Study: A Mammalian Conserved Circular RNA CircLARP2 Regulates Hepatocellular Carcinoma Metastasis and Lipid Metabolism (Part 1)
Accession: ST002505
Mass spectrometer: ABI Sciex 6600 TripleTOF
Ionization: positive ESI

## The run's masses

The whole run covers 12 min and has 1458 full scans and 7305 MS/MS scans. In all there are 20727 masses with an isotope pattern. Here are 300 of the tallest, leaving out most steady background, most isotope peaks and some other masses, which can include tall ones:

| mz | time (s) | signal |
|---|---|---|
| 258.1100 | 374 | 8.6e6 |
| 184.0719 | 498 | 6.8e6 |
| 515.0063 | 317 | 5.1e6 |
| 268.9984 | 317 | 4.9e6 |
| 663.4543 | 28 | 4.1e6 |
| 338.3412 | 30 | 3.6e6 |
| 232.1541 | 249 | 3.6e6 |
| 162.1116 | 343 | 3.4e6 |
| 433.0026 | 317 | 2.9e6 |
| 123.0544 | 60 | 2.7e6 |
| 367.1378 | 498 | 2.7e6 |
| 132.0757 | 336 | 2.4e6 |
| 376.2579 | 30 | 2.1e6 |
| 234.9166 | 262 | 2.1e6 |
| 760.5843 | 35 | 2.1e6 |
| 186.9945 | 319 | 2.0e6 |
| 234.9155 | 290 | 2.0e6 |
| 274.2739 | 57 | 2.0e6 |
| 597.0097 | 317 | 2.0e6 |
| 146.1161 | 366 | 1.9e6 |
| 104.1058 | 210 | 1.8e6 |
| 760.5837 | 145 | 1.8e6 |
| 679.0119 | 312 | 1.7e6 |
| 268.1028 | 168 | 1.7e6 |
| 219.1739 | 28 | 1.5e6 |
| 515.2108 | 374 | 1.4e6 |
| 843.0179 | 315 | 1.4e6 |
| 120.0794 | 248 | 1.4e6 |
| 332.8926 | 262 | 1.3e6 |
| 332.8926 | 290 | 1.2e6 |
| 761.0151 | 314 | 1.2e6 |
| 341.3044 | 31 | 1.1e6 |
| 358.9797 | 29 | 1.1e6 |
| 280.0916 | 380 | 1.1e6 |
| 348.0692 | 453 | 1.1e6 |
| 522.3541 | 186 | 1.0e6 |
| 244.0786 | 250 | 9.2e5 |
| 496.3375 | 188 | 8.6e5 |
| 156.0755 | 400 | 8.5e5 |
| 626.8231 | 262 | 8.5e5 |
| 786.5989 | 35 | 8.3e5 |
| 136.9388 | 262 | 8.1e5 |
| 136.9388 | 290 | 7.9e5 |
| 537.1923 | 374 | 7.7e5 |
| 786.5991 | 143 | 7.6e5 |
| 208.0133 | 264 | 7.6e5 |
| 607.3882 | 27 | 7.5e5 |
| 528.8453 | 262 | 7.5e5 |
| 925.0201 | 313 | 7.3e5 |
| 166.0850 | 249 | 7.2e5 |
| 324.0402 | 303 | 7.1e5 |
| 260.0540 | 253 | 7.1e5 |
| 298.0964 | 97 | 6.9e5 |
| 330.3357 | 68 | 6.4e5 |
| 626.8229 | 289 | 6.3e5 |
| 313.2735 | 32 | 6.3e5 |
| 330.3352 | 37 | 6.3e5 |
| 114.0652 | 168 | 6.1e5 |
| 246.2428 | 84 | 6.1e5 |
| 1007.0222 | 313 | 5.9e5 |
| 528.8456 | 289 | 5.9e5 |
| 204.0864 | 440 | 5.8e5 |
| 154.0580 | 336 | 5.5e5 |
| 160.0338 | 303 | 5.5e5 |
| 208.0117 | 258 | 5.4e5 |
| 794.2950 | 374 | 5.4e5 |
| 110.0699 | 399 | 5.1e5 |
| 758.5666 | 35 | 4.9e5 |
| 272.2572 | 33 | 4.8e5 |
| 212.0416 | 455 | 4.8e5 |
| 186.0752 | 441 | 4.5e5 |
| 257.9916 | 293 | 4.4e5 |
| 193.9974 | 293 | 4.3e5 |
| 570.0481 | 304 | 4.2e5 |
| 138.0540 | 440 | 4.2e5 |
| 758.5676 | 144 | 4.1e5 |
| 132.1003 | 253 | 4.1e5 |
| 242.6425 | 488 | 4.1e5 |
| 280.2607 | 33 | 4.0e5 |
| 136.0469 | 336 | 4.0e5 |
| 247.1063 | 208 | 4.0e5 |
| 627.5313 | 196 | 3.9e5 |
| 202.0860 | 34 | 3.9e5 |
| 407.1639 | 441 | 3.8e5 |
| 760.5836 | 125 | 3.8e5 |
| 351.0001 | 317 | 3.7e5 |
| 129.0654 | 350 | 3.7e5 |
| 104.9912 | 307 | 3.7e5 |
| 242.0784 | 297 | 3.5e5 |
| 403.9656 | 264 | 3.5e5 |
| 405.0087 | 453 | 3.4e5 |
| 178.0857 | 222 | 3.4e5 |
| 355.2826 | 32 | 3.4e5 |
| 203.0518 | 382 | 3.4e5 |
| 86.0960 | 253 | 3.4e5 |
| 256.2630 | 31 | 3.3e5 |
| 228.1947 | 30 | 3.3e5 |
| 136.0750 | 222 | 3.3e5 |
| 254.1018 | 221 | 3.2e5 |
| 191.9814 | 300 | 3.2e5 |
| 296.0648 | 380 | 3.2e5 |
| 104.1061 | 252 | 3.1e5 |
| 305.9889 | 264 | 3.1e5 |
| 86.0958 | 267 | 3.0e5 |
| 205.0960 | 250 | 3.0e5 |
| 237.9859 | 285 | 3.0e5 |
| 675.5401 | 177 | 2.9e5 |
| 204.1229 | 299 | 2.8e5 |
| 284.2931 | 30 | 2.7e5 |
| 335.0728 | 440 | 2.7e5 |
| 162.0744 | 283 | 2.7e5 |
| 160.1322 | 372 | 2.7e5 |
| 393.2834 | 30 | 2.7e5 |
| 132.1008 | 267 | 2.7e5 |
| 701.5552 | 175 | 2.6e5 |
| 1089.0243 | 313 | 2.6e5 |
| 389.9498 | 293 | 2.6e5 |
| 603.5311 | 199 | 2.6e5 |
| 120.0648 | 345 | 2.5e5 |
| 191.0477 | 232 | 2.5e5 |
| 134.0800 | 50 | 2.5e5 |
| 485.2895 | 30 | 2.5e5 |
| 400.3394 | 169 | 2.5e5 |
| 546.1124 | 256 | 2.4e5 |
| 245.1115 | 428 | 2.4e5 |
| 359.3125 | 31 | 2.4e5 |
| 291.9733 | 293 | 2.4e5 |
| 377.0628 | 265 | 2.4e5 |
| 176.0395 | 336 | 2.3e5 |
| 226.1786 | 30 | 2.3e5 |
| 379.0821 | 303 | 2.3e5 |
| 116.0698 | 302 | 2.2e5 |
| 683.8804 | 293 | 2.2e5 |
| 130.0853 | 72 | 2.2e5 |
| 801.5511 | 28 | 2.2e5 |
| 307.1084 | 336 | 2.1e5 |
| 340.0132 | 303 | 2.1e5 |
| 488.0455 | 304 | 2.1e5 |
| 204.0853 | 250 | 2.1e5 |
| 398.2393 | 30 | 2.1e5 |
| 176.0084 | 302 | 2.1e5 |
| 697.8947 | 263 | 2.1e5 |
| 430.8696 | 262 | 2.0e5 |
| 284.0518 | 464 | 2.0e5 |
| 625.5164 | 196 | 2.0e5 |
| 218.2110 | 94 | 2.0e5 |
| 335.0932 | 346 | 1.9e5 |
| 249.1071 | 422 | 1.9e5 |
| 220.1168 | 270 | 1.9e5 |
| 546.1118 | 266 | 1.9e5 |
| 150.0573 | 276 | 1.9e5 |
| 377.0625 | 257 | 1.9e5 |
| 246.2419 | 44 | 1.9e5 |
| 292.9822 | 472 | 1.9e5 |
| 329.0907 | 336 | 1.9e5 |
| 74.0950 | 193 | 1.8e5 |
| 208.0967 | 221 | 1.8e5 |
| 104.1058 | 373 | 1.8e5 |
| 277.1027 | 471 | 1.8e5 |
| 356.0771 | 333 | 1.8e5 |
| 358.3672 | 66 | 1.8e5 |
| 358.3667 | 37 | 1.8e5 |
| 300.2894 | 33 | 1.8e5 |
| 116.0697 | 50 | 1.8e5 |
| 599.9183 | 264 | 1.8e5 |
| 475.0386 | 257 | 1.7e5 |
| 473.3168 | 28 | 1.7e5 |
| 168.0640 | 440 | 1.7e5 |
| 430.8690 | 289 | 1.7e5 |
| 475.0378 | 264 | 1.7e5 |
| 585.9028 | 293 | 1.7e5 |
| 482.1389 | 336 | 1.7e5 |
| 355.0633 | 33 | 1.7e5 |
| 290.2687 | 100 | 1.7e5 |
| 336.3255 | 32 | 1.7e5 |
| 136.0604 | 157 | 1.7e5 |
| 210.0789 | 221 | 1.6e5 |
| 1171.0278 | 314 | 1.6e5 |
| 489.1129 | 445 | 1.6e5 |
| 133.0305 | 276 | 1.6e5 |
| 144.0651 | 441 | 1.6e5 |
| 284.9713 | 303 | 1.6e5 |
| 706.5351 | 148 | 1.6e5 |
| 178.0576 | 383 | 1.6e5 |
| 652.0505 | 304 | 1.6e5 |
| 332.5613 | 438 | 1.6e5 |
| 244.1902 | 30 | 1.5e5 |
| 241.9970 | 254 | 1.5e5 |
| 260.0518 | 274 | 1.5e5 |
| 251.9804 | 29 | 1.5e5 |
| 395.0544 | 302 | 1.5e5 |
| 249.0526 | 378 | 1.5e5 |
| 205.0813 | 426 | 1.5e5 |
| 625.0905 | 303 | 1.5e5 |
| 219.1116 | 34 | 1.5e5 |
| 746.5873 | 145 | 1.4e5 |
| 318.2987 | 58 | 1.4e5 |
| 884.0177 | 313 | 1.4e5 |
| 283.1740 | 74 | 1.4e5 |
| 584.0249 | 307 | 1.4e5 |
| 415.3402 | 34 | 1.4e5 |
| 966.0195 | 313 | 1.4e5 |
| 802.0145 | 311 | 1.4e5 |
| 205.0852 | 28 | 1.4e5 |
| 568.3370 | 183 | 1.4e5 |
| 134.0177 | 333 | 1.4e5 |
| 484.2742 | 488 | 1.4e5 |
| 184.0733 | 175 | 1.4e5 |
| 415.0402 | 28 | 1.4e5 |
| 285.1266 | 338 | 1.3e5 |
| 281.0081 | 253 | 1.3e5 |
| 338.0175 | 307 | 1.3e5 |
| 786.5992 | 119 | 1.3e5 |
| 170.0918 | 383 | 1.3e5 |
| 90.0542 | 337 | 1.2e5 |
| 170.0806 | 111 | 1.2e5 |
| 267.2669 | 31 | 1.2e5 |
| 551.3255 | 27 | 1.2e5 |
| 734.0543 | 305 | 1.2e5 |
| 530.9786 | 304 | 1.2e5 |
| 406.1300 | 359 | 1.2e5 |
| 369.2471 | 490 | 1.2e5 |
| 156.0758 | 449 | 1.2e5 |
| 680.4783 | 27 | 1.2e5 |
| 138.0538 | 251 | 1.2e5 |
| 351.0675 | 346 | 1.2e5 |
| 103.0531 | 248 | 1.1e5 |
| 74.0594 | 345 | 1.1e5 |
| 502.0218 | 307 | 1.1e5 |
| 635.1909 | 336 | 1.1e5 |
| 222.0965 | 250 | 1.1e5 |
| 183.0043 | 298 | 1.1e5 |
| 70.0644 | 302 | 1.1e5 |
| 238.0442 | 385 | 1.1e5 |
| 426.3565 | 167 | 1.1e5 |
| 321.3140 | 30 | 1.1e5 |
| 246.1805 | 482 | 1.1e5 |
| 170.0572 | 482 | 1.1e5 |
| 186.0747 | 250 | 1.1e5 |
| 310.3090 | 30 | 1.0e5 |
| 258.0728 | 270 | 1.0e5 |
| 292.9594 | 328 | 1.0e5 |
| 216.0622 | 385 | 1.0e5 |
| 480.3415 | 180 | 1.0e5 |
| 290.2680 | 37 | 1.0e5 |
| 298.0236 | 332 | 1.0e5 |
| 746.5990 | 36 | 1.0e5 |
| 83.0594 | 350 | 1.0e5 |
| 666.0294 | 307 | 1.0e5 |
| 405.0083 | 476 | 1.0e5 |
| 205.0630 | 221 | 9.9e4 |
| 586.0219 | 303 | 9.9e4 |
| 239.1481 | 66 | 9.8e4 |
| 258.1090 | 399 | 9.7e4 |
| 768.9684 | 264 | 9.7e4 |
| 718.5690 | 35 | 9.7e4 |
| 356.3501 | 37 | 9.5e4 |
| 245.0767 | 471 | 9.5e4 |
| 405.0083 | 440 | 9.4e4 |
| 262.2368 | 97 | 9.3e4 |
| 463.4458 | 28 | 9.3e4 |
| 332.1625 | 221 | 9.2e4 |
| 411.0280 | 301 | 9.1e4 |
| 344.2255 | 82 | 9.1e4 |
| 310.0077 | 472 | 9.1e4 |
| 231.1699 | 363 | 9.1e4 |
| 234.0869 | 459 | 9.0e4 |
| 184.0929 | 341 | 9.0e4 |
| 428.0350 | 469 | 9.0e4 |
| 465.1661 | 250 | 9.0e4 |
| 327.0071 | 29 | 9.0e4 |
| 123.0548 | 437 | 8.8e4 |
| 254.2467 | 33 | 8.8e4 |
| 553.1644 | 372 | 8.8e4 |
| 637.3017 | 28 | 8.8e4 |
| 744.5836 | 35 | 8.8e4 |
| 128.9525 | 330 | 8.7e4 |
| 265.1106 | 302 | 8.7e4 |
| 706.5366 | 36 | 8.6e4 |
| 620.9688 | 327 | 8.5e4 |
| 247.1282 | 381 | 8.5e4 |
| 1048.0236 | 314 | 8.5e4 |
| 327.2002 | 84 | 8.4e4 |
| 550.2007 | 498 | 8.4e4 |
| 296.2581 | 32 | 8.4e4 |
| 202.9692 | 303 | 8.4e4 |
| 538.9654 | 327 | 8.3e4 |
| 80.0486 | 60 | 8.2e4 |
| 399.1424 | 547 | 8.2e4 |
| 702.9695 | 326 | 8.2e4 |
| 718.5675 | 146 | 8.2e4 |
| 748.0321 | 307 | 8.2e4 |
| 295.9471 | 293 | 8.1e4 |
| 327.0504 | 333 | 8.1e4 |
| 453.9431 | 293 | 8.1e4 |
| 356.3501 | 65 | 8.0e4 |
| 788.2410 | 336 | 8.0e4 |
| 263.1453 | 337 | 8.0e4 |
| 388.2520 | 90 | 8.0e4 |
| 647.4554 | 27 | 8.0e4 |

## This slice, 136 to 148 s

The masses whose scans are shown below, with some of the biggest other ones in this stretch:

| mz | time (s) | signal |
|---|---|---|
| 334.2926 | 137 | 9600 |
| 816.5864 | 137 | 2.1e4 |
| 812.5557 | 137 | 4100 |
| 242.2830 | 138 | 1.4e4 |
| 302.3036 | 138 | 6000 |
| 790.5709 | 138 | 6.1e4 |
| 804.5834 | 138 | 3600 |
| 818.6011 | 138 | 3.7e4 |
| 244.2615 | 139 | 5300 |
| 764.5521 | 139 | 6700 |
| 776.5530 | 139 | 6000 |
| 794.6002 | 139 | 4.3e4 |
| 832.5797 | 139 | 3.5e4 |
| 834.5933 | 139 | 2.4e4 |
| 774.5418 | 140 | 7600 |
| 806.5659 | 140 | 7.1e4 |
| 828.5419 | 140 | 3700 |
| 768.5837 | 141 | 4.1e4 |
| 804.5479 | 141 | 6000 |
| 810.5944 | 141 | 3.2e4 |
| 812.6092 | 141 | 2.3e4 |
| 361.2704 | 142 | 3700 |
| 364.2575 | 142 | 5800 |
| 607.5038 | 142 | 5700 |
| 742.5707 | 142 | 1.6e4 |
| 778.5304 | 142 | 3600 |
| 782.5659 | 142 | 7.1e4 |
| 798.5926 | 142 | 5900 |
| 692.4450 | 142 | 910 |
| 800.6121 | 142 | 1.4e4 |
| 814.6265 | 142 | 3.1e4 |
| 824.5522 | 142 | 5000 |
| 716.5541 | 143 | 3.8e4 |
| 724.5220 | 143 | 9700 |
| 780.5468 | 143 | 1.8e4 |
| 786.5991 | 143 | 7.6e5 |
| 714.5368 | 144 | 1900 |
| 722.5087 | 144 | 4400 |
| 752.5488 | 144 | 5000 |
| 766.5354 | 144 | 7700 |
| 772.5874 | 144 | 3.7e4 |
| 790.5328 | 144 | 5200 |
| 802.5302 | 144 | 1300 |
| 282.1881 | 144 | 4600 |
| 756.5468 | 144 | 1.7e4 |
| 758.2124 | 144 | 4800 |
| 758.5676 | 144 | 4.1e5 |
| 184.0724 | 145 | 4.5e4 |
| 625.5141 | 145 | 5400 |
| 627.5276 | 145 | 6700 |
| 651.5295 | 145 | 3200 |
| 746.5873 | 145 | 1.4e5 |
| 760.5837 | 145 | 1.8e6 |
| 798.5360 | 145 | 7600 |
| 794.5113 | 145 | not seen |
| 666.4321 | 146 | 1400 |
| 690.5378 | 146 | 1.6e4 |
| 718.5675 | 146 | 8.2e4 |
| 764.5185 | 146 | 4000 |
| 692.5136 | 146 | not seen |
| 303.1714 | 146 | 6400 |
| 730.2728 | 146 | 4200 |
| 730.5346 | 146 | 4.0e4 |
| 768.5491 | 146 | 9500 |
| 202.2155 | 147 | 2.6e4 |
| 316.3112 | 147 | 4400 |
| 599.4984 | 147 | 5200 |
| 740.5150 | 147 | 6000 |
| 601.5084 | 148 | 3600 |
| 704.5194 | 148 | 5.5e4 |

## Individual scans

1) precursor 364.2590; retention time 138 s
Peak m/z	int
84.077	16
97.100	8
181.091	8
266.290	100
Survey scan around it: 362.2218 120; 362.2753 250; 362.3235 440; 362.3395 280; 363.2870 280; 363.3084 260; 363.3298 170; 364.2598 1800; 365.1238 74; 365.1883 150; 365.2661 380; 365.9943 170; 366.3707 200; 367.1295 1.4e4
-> Ion formula probably C18H39NO4P+. This scan alone may not settle the call. Much of the strong signal is not assigned to this ion.

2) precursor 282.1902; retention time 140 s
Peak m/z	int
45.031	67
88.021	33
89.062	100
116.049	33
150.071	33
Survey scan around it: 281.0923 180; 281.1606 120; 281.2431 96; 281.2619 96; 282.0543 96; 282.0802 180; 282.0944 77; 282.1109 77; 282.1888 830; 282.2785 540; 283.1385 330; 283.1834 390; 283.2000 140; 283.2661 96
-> Ion formula probably C12H28NO6+. This scan alone may not settle the call. Much of the strong signal is not assigned to this ion. The spectrum may be mixed.

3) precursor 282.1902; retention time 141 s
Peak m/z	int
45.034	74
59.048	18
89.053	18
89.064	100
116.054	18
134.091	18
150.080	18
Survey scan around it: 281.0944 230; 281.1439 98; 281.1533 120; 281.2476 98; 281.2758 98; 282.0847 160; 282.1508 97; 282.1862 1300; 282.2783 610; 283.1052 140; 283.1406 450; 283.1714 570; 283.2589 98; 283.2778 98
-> Ion formula probably C12H28NO6+. This scan alone may not settle the call. Much of the strong signal is not assigned to this ion.

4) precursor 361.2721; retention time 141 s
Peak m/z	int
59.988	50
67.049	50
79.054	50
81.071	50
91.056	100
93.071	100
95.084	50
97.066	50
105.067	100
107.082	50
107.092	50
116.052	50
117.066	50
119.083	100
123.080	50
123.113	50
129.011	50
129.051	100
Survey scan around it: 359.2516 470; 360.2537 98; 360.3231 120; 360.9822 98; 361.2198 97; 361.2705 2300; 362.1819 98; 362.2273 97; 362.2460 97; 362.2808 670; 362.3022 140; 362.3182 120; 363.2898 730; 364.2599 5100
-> Ion formula probably C23H37O3+. May be an in-source fragment. Much of the strong signal is not assigned to this ion.

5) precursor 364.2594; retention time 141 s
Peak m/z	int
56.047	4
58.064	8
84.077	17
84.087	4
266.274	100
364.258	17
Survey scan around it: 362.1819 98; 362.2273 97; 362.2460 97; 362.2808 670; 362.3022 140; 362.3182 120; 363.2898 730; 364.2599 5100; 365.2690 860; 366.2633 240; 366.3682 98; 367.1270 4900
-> Ion formula probably C18H39NO4P+. This scan alone may not settle the call.

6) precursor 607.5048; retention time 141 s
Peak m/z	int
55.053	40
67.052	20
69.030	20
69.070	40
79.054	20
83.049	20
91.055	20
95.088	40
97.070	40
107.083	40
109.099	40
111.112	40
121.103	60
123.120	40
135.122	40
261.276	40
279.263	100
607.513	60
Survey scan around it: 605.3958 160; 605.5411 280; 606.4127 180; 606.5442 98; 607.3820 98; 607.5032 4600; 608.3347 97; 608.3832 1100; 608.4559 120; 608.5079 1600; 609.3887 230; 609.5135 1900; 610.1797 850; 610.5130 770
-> Fragments with one fitting formula: 91.055 C7H7+, 79.054 C6H7+, 69.070 C5H9+, 55.053 C4H7+. Often a marker: 91.055 (benzyl or tropylium); isomers are possible.

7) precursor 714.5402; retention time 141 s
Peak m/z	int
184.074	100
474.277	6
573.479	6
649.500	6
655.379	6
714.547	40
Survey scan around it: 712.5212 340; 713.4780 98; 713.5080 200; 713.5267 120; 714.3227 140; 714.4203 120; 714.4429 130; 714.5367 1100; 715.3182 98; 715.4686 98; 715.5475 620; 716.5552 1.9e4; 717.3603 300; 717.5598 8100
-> Lipid: PC O-32:3 (C40H76NO7P, [M+H]+). Sum composition; the individual chains are not resolved.

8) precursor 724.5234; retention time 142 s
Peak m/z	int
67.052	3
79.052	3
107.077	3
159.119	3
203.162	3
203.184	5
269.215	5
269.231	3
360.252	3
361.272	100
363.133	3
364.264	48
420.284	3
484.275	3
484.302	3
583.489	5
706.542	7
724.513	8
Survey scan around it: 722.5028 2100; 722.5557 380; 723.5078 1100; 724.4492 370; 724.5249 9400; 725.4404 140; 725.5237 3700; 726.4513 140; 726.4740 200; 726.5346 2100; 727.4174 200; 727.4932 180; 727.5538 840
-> Composition C41H75NO7P+; not identified further. Class: Glycerophospholipids.
Assigned peaks: m/z 361.272 C23H37O3+; m/z 364.264 C25H34NO+

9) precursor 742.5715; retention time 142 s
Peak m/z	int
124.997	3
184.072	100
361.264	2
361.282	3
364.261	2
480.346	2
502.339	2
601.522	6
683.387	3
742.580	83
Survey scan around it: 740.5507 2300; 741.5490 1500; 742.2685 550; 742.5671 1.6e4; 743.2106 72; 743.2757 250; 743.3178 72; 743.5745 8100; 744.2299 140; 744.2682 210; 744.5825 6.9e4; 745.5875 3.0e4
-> ether phosphatidylcholine; PC O-34:3; C42H80NO7P; [M+H]+. Sum composition; the individual chains are not resolved.
Assigned peaks: m/z 184.072 C5H15NO4P+; m/z 601.522 C39H69O4+; m/z 742.580 precursor

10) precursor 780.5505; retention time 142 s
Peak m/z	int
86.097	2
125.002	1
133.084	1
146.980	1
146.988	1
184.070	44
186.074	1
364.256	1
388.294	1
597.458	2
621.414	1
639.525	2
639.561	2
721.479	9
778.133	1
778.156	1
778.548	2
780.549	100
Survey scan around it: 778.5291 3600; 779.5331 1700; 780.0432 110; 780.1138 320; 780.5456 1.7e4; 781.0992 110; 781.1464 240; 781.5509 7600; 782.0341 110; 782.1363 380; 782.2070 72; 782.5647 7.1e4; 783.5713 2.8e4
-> Composition C44H79NO8P+; not identified further.

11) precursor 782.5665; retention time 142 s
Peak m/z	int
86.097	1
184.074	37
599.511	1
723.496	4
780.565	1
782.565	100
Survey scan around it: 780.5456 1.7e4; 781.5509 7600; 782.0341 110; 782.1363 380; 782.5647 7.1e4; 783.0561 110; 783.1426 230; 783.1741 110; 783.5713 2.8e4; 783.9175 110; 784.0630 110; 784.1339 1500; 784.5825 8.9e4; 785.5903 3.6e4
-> Ion formula probably C44H81NO8P+. Class: Glycerophospholipids.
Assigned peaks: m/z 723.496 C41H72O8P+ loss of C3H9N; m/z 782.565 precursor

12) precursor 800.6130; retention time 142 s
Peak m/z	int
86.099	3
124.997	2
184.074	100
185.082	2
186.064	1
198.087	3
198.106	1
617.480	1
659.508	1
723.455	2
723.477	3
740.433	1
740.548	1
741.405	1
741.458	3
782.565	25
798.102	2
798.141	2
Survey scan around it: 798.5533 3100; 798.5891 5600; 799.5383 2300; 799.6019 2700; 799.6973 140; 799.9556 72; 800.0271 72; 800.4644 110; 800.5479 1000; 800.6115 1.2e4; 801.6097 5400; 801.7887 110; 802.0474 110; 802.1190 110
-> Composition C45H87NO8P+; not identified further. Class: Glycerophospholipids. This scan alone may not settle the call.

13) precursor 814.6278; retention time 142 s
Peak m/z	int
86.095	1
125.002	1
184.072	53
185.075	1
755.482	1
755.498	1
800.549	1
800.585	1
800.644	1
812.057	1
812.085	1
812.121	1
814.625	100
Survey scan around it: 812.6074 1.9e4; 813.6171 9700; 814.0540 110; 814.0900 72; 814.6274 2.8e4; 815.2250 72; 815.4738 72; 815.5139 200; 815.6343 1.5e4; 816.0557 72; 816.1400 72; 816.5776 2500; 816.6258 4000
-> phosphatidylcholine; PC 38:2; C46H88NO8P; [M+H]+.
Assigned peaks: m/z 184.072 C5H15NO4P+; m/z 814.625 precursor

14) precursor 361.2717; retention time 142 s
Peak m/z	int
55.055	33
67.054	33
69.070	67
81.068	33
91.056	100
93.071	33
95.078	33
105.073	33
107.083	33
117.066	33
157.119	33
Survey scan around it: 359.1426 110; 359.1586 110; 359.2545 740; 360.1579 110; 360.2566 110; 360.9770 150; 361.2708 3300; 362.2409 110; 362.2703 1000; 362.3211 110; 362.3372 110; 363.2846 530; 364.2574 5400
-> Comes out with scan 8, which has this ion among its fragments, so it may be a piece broken off in the ion source. From this scan alone: Ion formula probably C23H37O3+. May be an in-source fragment. Much of the strong signal is not assigned to this ion.

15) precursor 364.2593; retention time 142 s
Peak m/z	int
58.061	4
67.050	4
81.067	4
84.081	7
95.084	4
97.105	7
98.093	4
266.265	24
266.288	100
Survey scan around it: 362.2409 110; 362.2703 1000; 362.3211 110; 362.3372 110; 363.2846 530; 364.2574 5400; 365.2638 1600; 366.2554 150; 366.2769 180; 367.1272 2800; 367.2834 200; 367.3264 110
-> Ion formula probably C18H39NO4P+. This scan alone may not settle the call. Much of the strong signal is not assigned to this ion.

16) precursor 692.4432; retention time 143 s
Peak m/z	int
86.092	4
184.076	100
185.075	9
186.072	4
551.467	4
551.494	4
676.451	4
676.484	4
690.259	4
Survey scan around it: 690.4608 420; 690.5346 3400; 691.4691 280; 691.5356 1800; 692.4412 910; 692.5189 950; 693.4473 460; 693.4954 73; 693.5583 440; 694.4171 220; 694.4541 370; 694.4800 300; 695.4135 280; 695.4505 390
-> Ion formula probably C35H67NO10P+. The spectrum may be mixed.
Assigned peaks: m/z 184.076 C12H10NO+; m/z 551.467 C34H63O5+ loss of CH4NO5P

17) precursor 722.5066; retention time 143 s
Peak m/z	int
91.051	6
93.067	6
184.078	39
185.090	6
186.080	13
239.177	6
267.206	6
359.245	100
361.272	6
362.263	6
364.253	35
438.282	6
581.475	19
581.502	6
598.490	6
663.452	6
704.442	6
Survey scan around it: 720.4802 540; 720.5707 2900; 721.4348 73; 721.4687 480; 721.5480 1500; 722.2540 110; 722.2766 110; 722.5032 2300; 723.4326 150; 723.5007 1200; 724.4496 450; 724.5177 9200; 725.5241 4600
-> Ion formula probably C41H73NO7P+. Class: Glycerophospholipids.
Assigned peaks: m/z 267.206 C13H32O3P+; m/z 361.272 C23H37O3+; m/z 581.502 C36H70O3P+ loss of C5H3NO4; m/z 598.490 C35H69NO4P+ loss of C6H4O3

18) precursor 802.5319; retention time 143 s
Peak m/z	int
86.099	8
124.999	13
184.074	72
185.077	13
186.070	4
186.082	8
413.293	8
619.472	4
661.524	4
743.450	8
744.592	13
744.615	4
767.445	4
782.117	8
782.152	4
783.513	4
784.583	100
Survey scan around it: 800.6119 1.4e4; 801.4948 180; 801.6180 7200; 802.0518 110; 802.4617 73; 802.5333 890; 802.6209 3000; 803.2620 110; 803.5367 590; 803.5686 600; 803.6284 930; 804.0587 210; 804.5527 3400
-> Ion formula probably C46H77NO8P+. This scan alone may not settle the call. The spectrum may be mixed.

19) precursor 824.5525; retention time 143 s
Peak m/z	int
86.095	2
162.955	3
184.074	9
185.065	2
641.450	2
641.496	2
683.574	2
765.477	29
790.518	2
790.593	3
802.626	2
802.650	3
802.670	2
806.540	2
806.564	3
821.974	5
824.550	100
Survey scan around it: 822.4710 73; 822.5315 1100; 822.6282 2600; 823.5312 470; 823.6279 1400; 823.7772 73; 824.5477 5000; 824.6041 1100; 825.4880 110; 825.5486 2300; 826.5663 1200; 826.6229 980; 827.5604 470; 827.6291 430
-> Tentatively the lipid PC 36:2 (C44H84NO8P, [M+K]+). This ion alone may not settle the call.
Assigned peaks: m/z 86.095 C5H12N+; m/z 162.955 C2H5KO4P+; m/z 765.477 C41H75KO8P+ loss of C3H9N; m/z 790.518 C43H78KNO7P+; m/z 806.540 C44H82KNO7P+ loss of H2O; m/z 824.550 precursor

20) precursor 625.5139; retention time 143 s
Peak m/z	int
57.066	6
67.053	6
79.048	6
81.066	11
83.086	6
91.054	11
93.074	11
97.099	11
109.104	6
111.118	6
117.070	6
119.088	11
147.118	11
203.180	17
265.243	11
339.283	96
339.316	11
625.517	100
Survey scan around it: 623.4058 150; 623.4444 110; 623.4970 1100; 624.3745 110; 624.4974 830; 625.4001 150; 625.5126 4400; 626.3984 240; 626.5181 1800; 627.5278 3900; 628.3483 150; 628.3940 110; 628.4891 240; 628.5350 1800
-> Fragments with one fitting formula: 117.070 C9H9+, 111.118 C8H15+, 83.086 C6H11+.

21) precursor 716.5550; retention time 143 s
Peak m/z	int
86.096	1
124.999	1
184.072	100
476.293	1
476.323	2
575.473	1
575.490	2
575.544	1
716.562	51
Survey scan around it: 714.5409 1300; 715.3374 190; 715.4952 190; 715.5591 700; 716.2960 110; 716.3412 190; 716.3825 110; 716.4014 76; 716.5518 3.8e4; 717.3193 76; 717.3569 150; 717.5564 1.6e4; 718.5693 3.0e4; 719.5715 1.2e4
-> ether phosphatidylcholine; PC O-32:2; C40H78NO7P; [M+H]+.
Assigned peaks: m/z 184.072 C5H15NO4P+; m/z 716.562 precursor

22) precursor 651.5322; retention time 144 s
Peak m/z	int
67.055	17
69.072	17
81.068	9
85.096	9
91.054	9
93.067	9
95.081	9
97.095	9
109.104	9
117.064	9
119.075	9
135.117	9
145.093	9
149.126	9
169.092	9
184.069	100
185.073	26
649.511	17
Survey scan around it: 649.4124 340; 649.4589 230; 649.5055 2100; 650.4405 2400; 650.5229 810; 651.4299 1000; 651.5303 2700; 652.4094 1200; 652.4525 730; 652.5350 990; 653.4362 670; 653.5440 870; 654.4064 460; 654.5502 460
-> Fragments with one fitting formula: 135.117 C10H15+, 117.064 C4H9N2O2+, 67.055 C5H7+.

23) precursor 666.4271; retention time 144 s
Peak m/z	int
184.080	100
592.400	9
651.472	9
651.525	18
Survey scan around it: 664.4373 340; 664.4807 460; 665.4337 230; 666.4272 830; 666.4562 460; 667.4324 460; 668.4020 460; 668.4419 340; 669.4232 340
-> Ion formula probably C33H65NO10P+. This scan alone may not settle the call.
Assigned peaks: m/z 184.080 C5H14NO6+

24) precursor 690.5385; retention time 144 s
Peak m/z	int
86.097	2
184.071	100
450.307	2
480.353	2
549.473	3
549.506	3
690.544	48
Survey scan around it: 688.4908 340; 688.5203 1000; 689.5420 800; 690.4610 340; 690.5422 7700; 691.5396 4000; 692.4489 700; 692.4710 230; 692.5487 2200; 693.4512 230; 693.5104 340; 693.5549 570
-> Composition C38H77NO7P+; not identified further. This scan alone may not settle the call.

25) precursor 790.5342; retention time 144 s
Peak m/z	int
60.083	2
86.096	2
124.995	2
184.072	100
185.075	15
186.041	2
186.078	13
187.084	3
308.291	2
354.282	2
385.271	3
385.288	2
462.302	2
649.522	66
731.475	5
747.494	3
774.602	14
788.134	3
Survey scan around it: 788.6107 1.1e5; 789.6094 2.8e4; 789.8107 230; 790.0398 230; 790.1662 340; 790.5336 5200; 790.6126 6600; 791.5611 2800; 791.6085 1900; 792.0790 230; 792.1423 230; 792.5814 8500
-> Composition C45H77NO8P+; not identified further. Class: Glycerophospholipids.
Assigned peaks: m/z 184.072 C5H15NO4P+; m/z 649.522 C43H69O4+ loss of C2H8NO4P

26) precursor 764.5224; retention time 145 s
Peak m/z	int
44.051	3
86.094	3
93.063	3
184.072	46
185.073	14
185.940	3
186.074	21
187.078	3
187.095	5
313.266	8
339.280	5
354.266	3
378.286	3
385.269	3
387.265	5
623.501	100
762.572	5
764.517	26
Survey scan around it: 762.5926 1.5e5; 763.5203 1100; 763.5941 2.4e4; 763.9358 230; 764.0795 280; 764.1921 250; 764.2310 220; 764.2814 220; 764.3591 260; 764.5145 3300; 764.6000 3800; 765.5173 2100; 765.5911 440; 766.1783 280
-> Composition C43H75NO8P+; not identified further. Class: Glycerophospholipids.
Assigned peaks: m/z 184.072 C5H15NO4P+; m/z 187.095 C9H15O4+; m/z 623.501 C41H67O4+ loss of C2H8NO4P; m/z 764.517 precursor

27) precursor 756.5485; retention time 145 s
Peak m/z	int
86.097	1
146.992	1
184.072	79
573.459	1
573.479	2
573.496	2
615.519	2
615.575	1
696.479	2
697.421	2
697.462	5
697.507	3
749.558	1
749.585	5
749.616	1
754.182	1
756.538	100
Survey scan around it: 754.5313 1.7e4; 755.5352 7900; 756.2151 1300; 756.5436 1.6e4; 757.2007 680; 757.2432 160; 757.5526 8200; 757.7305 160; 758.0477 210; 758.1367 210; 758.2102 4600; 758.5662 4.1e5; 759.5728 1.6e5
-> Lipid: PC 34:3 (C42H78NO8P, [M+H]+). Sum composition; the individual chains are not resolved.
Assigned peaks: m/z 184.072 C5H15NO4P+

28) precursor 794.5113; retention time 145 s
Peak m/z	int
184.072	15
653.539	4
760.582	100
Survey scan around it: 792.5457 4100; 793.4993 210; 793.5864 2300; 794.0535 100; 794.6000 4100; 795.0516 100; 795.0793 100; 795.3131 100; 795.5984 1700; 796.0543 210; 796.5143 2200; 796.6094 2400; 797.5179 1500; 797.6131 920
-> Ion formula probably C42H78KNO8P+. This ion alone may not settle the call. Much of the strong signal is not assigned to this ion.

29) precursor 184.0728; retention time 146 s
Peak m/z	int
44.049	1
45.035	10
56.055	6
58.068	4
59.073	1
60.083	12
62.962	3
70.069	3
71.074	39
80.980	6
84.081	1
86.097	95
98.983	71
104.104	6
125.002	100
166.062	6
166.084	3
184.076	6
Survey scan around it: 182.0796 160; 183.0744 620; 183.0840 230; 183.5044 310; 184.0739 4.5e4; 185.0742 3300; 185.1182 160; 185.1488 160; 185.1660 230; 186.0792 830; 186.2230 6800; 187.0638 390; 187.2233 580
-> C5H15NO4P, seen as [M]+. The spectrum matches Phosphocholine, C[N+](C)(C)CCOP(=O)(O)O (MSI level 2). Compound class: Organic nitrogen compounds / Organonitrogen compounds.
Assigned peaks: m/z 86.097 C5H12N+ loss of H3PO4; m/z 98.983 H4O4P+ loss of C5H11N; m/z 166.062 C5H13NO3P+ loss of H2O

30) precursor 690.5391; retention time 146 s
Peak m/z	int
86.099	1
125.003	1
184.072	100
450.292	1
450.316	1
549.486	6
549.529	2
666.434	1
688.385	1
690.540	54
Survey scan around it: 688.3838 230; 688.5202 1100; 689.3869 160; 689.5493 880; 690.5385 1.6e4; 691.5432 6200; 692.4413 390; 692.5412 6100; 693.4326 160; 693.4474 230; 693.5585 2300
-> ether phosphatidylcholine; PC O-30:1; C38H76NO7P; [M+H]+.
Assigned peaks: m/z 184.072 C5H15NO4P+; m/z 549.486 C35H65O4+; m/z 690.540 precursor

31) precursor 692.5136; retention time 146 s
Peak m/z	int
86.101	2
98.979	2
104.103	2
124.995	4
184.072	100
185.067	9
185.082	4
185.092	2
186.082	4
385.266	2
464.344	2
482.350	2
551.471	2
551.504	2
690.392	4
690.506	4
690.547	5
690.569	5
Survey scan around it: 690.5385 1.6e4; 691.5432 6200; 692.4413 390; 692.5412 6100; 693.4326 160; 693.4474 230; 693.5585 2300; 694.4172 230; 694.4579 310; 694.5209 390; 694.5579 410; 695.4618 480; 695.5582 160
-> Ion C37H75NO8P+, likely [M+H]+ of C37H74NO8P; structure open. Class: Glycerophospholipids.
Assigned peaks: m/z 184.072 C5H15NO4P+

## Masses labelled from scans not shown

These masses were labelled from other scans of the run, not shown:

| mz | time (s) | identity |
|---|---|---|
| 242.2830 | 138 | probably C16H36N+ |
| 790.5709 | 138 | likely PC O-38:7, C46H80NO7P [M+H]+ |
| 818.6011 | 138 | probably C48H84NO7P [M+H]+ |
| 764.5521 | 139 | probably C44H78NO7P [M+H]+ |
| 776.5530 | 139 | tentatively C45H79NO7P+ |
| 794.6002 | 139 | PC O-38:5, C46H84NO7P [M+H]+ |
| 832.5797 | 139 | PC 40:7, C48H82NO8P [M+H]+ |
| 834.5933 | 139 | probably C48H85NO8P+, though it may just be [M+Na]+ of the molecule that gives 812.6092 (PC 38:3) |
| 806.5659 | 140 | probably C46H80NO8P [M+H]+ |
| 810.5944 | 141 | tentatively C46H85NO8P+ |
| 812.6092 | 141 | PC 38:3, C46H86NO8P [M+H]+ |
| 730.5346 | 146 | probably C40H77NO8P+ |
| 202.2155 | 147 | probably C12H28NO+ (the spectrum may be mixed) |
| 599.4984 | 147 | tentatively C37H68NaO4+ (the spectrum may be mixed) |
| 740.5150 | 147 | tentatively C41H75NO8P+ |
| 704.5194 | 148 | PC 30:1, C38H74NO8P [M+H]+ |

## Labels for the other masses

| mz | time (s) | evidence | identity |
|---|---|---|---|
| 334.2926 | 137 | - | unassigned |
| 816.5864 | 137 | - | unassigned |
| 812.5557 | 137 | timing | probably [M+Na]+ of the molecule that gives 790.5709 (likely PC O-38:7) |
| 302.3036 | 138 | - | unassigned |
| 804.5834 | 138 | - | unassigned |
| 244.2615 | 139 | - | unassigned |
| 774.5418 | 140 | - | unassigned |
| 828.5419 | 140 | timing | probably [M+Na]+ of the molecule that gives 806.5659 (C46H80NO8P) |
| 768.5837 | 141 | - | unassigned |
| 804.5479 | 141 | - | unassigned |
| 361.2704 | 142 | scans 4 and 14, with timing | C23H37O3+, probably an in-source fragment of the molecule that gives 724.5220 (C41H75NO7P+) |
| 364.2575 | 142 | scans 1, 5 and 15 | tentatively C18H39NO4P+ (the spectrum may be mixed) |
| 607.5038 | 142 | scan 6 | unassigned |
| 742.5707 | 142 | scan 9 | PC O-34:3, C42H80NO7P [M+H]+ |
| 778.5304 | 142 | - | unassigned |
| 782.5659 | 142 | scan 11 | tentatively C44H81NO8P+ |
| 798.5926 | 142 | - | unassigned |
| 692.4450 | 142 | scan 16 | tentatively C35H67NO10P+ (the spectrum may be mixed) |
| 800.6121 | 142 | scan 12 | probably C45H87NO8P+ |
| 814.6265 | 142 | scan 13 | PC 38:2, C46H88NO8P [M+H]+ |
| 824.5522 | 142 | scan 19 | tentatively PC 36:2, C44H84NO8P [M+K]+ |
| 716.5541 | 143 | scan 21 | PC O-32:2, C40H78NO7P [M+H]+ |
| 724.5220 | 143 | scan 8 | C41H75NO7P+ |
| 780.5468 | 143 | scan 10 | probably C44H79NO8P+ |
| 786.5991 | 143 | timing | probably [M+H]+ of the molecule that gives 824.5522 (tentatively PC 36:2) |
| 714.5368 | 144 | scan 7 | PC O-32:3, C40H76NO7P [M+H]+ |
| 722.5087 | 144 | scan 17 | tentatively C41H73NO7P+ |
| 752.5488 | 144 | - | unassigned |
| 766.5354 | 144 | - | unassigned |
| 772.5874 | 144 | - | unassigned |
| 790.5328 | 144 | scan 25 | C45H77NO8P+ |
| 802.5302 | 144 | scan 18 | tentatively C46H77NO8P+ (the spectrum may be mixed) |
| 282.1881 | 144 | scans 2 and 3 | tentatively C12H28NO6+ (the spectrum may be mixed) |
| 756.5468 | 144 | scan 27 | PC 34:3, C42H78NO8P [M+H]+ |
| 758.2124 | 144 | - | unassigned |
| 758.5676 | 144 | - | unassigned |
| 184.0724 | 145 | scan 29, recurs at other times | putatively Phosphocholine, C5H15NO4P [M]+ (perhaps background, or a peak's tail) |
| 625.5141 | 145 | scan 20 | unassigned |
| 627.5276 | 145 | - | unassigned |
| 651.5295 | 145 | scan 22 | unassigned |
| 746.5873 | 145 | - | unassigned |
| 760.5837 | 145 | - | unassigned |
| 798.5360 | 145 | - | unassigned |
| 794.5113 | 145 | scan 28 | tentatively C42H78KNO8P+ (the spectrum may be mixed) (not in the survey scan, so doubtful) |
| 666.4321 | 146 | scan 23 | tentatively C33H65NO10P+ |
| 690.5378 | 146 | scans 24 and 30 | PC O-30:1, C38H76NO7P [M+H]+ |
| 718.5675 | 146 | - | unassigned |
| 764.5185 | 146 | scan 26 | C43H75NO8P+ |
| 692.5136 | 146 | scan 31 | probably C37H74NO8P [M+H]+ (not in the survey scan, so doubtful) |
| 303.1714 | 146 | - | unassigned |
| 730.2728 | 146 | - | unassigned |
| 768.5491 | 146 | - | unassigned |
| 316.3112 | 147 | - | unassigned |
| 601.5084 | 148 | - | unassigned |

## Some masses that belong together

- At 138 s, 2 masses probably come from one molecule, likely PC O-38:7 (C46H80NO7P): 790.5709 [M+H]+ and 812.5557 [M+Na]+.
- At 140 s, 2 masses probably come from one molecule, C46H80NO8P: 806.5659 [M+H]+ and 828.5419 [M+Na]+.
- At 142 s, 2 masses probably come from one molecule, tentatively PC 36:2 (C44H84NO8P): 824.5522 [M+K]+ and 786.5991 [M+H]+.